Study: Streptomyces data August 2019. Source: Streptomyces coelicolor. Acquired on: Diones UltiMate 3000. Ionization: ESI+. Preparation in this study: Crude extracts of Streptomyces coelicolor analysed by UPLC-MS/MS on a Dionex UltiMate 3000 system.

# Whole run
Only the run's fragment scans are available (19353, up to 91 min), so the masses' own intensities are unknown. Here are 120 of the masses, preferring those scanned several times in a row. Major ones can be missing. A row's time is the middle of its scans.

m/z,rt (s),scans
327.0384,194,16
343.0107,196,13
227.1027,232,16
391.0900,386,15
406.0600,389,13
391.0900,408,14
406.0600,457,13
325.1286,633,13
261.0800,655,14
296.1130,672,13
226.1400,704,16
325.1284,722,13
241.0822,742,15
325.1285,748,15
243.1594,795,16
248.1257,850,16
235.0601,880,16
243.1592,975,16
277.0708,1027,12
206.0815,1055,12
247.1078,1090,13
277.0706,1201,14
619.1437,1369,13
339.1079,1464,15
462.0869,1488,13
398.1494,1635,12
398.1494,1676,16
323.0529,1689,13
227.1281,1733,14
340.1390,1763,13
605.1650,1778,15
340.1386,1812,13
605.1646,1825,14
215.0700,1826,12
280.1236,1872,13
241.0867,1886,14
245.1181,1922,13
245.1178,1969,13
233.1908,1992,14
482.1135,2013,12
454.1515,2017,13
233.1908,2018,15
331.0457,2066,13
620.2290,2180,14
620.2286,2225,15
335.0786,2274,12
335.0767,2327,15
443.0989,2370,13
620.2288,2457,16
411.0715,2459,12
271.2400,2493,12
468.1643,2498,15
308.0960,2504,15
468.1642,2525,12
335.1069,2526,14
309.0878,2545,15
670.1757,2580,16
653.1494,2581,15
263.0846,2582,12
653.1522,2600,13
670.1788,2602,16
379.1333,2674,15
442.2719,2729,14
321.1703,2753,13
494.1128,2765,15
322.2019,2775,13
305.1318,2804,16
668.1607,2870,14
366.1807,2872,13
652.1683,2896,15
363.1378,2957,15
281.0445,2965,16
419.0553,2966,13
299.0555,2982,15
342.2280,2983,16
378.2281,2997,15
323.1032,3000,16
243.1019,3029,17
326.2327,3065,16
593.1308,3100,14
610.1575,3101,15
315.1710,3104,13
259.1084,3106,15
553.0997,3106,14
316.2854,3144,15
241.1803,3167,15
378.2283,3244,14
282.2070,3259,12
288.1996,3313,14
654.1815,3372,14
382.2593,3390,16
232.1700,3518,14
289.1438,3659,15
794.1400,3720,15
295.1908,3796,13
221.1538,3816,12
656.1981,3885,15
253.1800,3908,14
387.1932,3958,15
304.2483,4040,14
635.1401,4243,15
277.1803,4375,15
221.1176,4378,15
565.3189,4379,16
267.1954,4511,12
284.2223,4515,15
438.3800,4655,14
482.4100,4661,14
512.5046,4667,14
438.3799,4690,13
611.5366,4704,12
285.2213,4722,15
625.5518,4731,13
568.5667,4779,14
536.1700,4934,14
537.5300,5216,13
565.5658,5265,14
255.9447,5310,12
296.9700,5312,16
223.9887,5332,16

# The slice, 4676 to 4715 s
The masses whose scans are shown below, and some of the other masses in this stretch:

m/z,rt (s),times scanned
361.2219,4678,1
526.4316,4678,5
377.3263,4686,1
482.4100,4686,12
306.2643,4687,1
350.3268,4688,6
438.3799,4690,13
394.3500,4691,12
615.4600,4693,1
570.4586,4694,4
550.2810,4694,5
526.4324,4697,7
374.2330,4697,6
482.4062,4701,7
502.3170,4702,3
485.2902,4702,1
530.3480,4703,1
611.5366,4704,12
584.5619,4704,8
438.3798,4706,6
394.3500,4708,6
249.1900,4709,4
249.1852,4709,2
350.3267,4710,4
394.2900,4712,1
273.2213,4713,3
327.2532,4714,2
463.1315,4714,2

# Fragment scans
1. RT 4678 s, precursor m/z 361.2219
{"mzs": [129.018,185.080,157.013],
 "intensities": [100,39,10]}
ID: Likely Tributyl citrate, CCCCOC(=O)CC(O)(CC(=O)OCCCC)C(=O)OCCCC (C18H32O7, [M+H]+). Class: Carboxylic acids and derivatives.
Peak assignments: 129.018: C5H5O4+ | 157.013: C6H5O5+ | 185.080: C9H13O4+
Possible structures for C18H32O7 [M+H]+ (probability): Tributyl citrate, CCCCOC(=O)CC(O)(CC(=O)OCCCC)C(=O)OCCCC, p=82% | tris(2-methylpropyl) 2-hydroxypropane-1,2,3-tricarboxylate, CC(C)COC(=O)CC(O)(CC(=O)OCC(C)C)C(=O)OCC(C)C, p=5% | other, p=13%

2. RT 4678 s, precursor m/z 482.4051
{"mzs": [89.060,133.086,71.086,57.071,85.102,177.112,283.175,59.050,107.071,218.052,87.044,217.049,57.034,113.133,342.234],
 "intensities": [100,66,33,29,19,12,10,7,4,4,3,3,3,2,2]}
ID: C25H56NO7+; most likely C25H52O7 as [M+NH4]+. No structure assigned. Class: Organooxygen compounds.
Peak assignments: 57.071: C4H9+ | 59.050: C3H7O+ | 71.086: C5H11+ | 85.102: C6H13+ | 283.175: C12H27O7+

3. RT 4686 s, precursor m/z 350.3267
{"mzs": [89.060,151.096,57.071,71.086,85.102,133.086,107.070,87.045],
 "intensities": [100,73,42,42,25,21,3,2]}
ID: [M+NH4]+ of C19H40O4; a weak lead is 2-[2-(2-tridecoxyethoxy)ethoxy]ethanol, CCCCCCCCCCCCCOCCOCCOCCO or something close to it. Class: Organooxygen compounds.
Peak assignments: 57.071: C4H9+ | 71.086: C5H11+ | 85.102: C6H13+ | 151.096: C6H15O4+

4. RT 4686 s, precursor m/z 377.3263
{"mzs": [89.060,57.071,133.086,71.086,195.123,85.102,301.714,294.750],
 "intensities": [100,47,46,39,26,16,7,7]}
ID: [M+H]+ of C21H44O5; a weak lead is 2-[2-[2-(2-tridecoxyethoxy)ethoxy]ethoxy]ethanol, CCCCCCCCCCCCCOCCOCCOCCOCCO or something close to it. Class: Organooxygen compounds.
Peak assignments: 57.071: C4H9+ | 71.086: C5H11+ | 85.102: C6H13+ | 195.123: C8H19O5+

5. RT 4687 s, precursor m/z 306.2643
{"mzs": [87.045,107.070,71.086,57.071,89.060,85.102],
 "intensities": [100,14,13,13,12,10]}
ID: The ion is C16H36NO4+.
Peak assignments: 57.071: C4H9+ | 71.086: C5H11+ | 85.102: C6H13+ | 87.045: C4H7O2+ | 107.070: C4H11O3+

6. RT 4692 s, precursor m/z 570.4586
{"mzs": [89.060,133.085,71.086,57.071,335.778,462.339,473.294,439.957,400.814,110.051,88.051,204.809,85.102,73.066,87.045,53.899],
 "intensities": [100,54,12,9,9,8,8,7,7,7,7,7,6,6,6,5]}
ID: [M+NH4]+ of C29H60O9; a weak lead is CCCCCCCCCCCCCOCCOCCOCCOCCOCCOCCOCCOCCO or something close to it. Class: Organooxygen compounds. This scan alone may not settle the call.
Peak assignments: 57.071: C4H9+ | 71.086: C5H11+ | 85.102: C6H13+ | 89.060: C4H9O2+ | 133.085: C6H13O3+
Possible structures for C29H60O9 [M+NH4]+ (probability): CCCCCCCCCCCCCOCCOCCOCCOCCOCCOCCOCCOCCO, p=37% | CC(C)CCCCCCCCCCOCCOCCOCCOCCOCCOCCOCCOCCO, p=9% | other, p=54%

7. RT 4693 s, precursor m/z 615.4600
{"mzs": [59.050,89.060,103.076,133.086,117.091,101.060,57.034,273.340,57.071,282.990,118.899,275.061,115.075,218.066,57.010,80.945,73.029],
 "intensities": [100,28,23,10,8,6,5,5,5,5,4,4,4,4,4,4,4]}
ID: Fragments with one fitting formula: 117.091 C6H13O2+, 103.076 C5H11O2+, 101.060 C5H9O2+, 89.060 C4H9O2+, 59.050 C3H7O+. Possible markers: 89.060 (polyethylene glycol unit). Formula candidates: C33H63N2O8+, score 0.13. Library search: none.

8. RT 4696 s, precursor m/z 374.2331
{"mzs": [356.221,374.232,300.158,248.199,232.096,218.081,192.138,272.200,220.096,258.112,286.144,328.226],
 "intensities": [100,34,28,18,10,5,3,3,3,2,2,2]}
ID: C22H32NO4+; most likely C22H31NO4 as [M+H]+. No structure assigned.
Peak assignments: 218.081: C12H12NO3+ | 232.096: C13H14NO3+ | 248.199: C16H26NO+ | 300.158: C18H22NO3+ (loss of C4H10O) | 356.221: C22H30NO3+ (loss of H2O) | 374.232: precursor

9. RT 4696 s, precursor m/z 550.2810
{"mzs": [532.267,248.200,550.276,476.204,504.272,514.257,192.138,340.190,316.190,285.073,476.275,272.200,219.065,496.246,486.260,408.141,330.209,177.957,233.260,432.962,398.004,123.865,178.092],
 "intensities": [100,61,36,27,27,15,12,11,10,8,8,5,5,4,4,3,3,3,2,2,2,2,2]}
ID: The ion is C32H40NO7+. Class: Benzene and substituted derivatives.
Peak assignments: 192.138: C12H18NO+ | 219.065: C12H11O4+ | 248.200: C16H26NO+ | 272.200: C18H26NO+ | 316.190: C19H26NO3+ | 340.190: C21H26NO3+ | 476.204: C28H30NO6+ (loss of C4H10O) | 496.246: C32H34NO4+ (loss of 3 H2O) | 504.272: C31H38NO5+ (loss of CH2O2) | 514.257: C32H36NO5+ (loss of 2 H2O) | 532.267: C32H38NO6+ (loss of H2O) | 550.276: precursor

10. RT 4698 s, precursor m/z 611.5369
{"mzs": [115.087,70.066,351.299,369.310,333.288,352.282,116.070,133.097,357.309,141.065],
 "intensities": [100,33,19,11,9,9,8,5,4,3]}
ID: Level 3: related to the [M+H]+ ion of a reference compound, CCCCCCCCCCCCCCC(=O)OC(CCCCCCC)CCCCCCC(=O)NC(CCCN)C(=O)O, with +CH2 (+14.0157 Da). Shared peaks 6, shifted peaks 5. So [M+H]+ of C36H70N2O5. Most simply one more CH2 (methylated form or homolog), position undetermined. The scaffold is a hypothesis.
Peak assignments: 70.066: C4H8N+ | 115.087: C5H11N2O+ | 116.070: C5H10NO2+ | 133.097: C5H13N2O2+ | 141.065: C6H9N2O2+ | 333.288: C21H37N2O+ | 351.299: C21H39N2O2+ | 352.282: C21H38NO3+ | 357.309: C20H41N2O3+ | 369.310: C21H41N2O3+

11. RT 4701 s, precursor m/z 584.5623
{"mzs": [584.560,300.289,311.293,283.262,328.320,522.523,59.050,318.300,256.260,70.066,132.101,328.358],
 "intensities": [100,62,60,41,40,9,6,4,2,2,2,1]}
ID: Ion formula probably C36H74NO4+.
Peak assignments: 59.050: C3H7O+ | 283.262: C18H35O2+ | 300.289: C18H38NO2+ | 311.293: C20H39O2+ | 318.300: C18H40NO3+ | 328.320: C20H42NO2+ | 522.523: C34H68NO2+ (loss of C2H6O2) | 584.560: precursor

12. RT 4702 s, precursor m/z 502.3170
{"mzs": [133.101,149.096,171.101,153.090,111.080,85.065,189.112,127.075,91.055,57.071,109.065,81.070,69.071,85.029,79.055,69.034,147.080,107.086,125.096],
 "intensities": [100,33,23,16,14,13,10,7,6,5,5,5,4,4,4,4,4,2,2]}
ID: C29H40O6, [M+NH4]+: CCCc1ccc(C2OC(C(O)CO)C3OC(c4ccc(CCC)cc4)OC(CCC)C3O2)cc1 or an isomer (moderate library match). (Benzenoids / Benzene and substituted derivatives).
Peak assignments: 79.055: C6H7+ | 85.065: C5H9O+ | 91.055: C7H7+ | 109.065: C7H9O+ | 133.101: C10H13+ | 147.080: C10H11O+ | 149.096: C10H13O+ | 153.090: C9H13O2+ | 171.101: C9H15O3+ | 189.112: C9H17O4+

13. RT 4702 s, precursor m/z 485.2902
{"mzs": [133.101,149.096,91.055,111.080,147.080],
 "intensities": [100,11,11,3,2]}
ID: Elutes with scan 12, and together they fit one molecule, C29H40O6, as [M+NH4]+ there and [M+H]+ here. C29H40O6, [M+H]+: CCCc1ccc(C2OC(C(O)CO)C3OC(c4ccc(CCC)cc4)OC(CCC)C3O2)cc1 or an isomer (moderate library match).
Peak assignments: 91.055: C7H7+ | 111.080: C7H11O+ | 133.101: C10H13+ | 147.080: C10H11O+ | 149.096: C10H13O+

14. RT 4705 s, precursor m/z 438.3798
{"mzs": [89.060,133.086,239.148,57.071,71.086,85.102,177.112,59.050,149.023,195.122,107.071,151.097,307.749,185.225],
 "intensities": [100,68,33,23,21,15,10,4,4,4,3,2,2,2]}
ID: C23H52NO6+; most likely C23H48O6 as [M+NH4]+. No structure assigned. Class: Organooxygen compounds.
Peak assignments: 57.071: C4H9+ | 59.050: C3H7O+ | 71.086: C5H11+ | 85.102: C6H13+ | 239.148: C10H23O6+

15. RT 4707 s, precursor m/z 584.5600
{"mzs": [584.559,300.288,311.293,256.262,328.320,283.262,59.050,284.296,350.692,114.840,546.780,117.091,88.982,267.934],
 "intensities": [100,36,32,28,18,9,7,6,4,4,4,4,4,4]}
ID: Ion formula probably C36H74NO4+.
Peak assignments: 59.050: C3H7O+ | 117.091: C6H13O2+ | 256.262: C16H34NO+ | 283.262: C18H35O2+ | 284.296: C18H38NO+ | 300.288: C18H38NO2+ | 311.293: C20H39O2+ | 328.320: C20H42NO2+ | 584.559: precursor

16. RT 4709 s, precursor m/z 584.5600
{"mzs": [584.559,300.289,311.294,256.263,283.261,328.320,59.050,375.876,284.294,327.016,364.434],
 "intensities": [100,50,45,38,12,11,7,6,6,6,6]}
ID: Ion formula probably C36H74NO4+.
Peak assignments: 59.050: C3H7O+ | 256.263: C16H34NO+ | 283.261: C18H35O2+ | 284.294: C18H38NO+ | 300.289: C18H38NO2+ | 311.294: C20H39O2+ | 328.320: C20H42NO2+ | 584.559: precursor

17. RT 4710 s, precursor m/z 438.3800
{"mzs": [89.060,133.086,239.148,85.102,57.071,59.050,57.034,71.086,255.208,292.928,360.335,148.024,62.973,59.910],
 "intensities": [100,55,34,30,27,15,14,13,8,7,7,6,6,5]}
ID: [M+NH4]+ of C23H48O6; a weak lead is 2-[2-[2-[2-(2-tridecoxyethoxy)ethoxy]ethoxy]ethoxy]ethanol, CCCCCCCCCCCCCOCCOCCOCCOCCOCCO or something close to it. Class: Organooxygen compounds.
Peak assignments: 57.034: C3H5O+ | 57.071: C4H9+ | 59.050: C3H7O+ | 71.086: C5H11+ | 85.102: C6H13+ | 239.148: C10H23O6+
Possible structures for C23H48O6 [M+NH4]+ (probability): 2-[2-[2-[2-(2-tridecoxyethoxy)ethoxy]ethoxy]ethoxy]ethanol, CCCCCCCCCCCCCOCCOCCOCCOCCOCCO, p=44% | other, p=56%

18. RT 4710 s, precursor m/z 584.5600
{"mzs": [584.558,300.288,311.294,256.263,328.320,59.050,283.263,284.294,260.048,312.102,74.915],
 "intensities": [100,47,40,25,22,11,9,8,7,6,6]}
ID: Ion formula probably C36H74NO4+.
Peak assignments: 256.263: C16H34NO+ | 283.263: C18H35O2+ | 284.294: C18H38NO+ | 300.288: C18H38NO2+ | 311.294: C20H39O2+ | 328.320: C20H42NO2+ | 584.558: precursor

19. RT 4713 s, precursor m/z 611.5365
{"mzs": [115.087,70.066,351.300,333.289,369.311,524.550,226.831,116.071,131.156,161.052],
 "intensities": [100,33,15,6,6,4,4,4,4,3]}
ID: C36H71N2O5+; most likely C36H70N2O5 as [M+H]+. No structure assigned. Class: Carboxylic acids and derivatives.
Peak assignments: 70.066: C4H8N+ | 115.087: C5H11N2O+ | 333.289: C21H37N2O+ | 351.300: C21H39N2O2+ | 369.311: C21H41N2O3+
Possible structures for C36H70N2O5 [M+H]+ (probability): CCCCCCCCCCCCCC(CC(=O)NC(CCCN)C(=O)O)OC(=O)CCCCCCCCCCCC(C)C (in silico), p=8% | CC(C)CCCCCCCCCCCC(=O)OC(CCCCCCCCCCC(C)C)CC(=O)NC(CCCN)C(=O)O (in silico), p=3% | other, p=89%

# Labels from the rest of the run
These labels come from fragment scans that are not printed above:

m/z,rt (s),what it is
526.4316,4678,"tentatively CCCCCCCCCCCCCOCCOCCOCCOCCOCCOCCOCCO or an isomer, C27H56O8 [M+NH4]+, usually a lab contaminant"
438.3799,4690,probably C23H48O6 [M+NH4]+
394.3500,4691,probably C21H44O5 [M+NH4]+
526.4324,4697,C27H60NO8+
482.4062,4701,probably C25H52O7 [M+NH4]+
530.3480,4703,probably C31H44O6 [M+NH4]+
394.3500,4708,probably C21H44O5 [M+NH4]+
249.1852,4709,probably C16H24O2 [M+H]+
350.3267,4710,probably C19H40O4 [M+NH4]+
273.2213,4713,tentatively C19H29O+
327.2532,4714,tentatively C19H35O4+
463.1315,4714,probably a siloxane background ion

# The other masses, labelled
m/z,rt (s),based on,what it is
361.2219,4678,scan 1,"likely Tributyl citrate, C18H32O7 [M+H]+, usually a lab contaminant"
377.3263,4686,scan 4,"tentatively 2-[2-[2-(2-tridecoxyethoxy)ethoxy]ethoxy]ethanol or an isomer, C21H44O5 [M+H]+, usually a lab contaminant"
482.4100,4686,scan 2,probably C25H52O7 [M+NH4]+
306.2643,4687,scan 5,"C16H36NO4+, in a PEG-type series, so probably a contaminant"
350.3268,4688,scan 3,"tentatively 2-[2-(2-tridecoxyethoxy)ethoxy]ethanol or an isomer, C19H40O4 [M+NH4]+, usually a lab contaminant"
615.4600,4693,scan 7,unassigned
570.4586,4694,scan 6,"tentatively CCCCCCCCCCCCCOCCOCCOCCOCCOCCOCCOCCOCCO or an isomer, C29H60O9 [M+NH4]+, usually a lab contaminant"
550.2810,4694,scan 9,C32H40NO7+
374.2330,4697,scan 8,probably C22H31NO4 [M+H]+
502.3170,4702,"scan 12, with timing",probably [M+NH4]+ of the molecule that gives 485.2902 (C29H40O6)
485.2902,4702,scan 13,"tentatively CCCc1ccc(C2OC(C(O)CO)C3OC(c4ccc(CCC)cc4)OC(CCC)C3O2)cc1 or an isomer, C29H40O6 [M+H]+"
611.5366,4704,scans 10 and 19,probably C36H70N2O5 [M+H]+
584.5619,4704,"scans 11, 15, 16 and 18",tentatively C36H74NO4+
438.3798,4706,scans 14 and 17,"tentatively 2-[2-[2-[2-(2-tridecoxyethoxy)ethoxy]ethoxy]ethoxy]ethanol or an isomer, C23H48O6 [M+NH4]+, usually a lab contaminant"
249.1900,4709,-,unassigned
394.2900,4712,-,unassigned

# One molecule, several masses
- At 4702 s, 2 masses probably come from one molecule, tentatively CCCc1ccc(C2OC(C(O)CO)C3OC(c4ccc(CCC)cc4)OC(CCC)C3O2)cc1 or an isomer (C29H40O6): 485.2902 [M+H]+ and 502.3170 [M+NH4]+.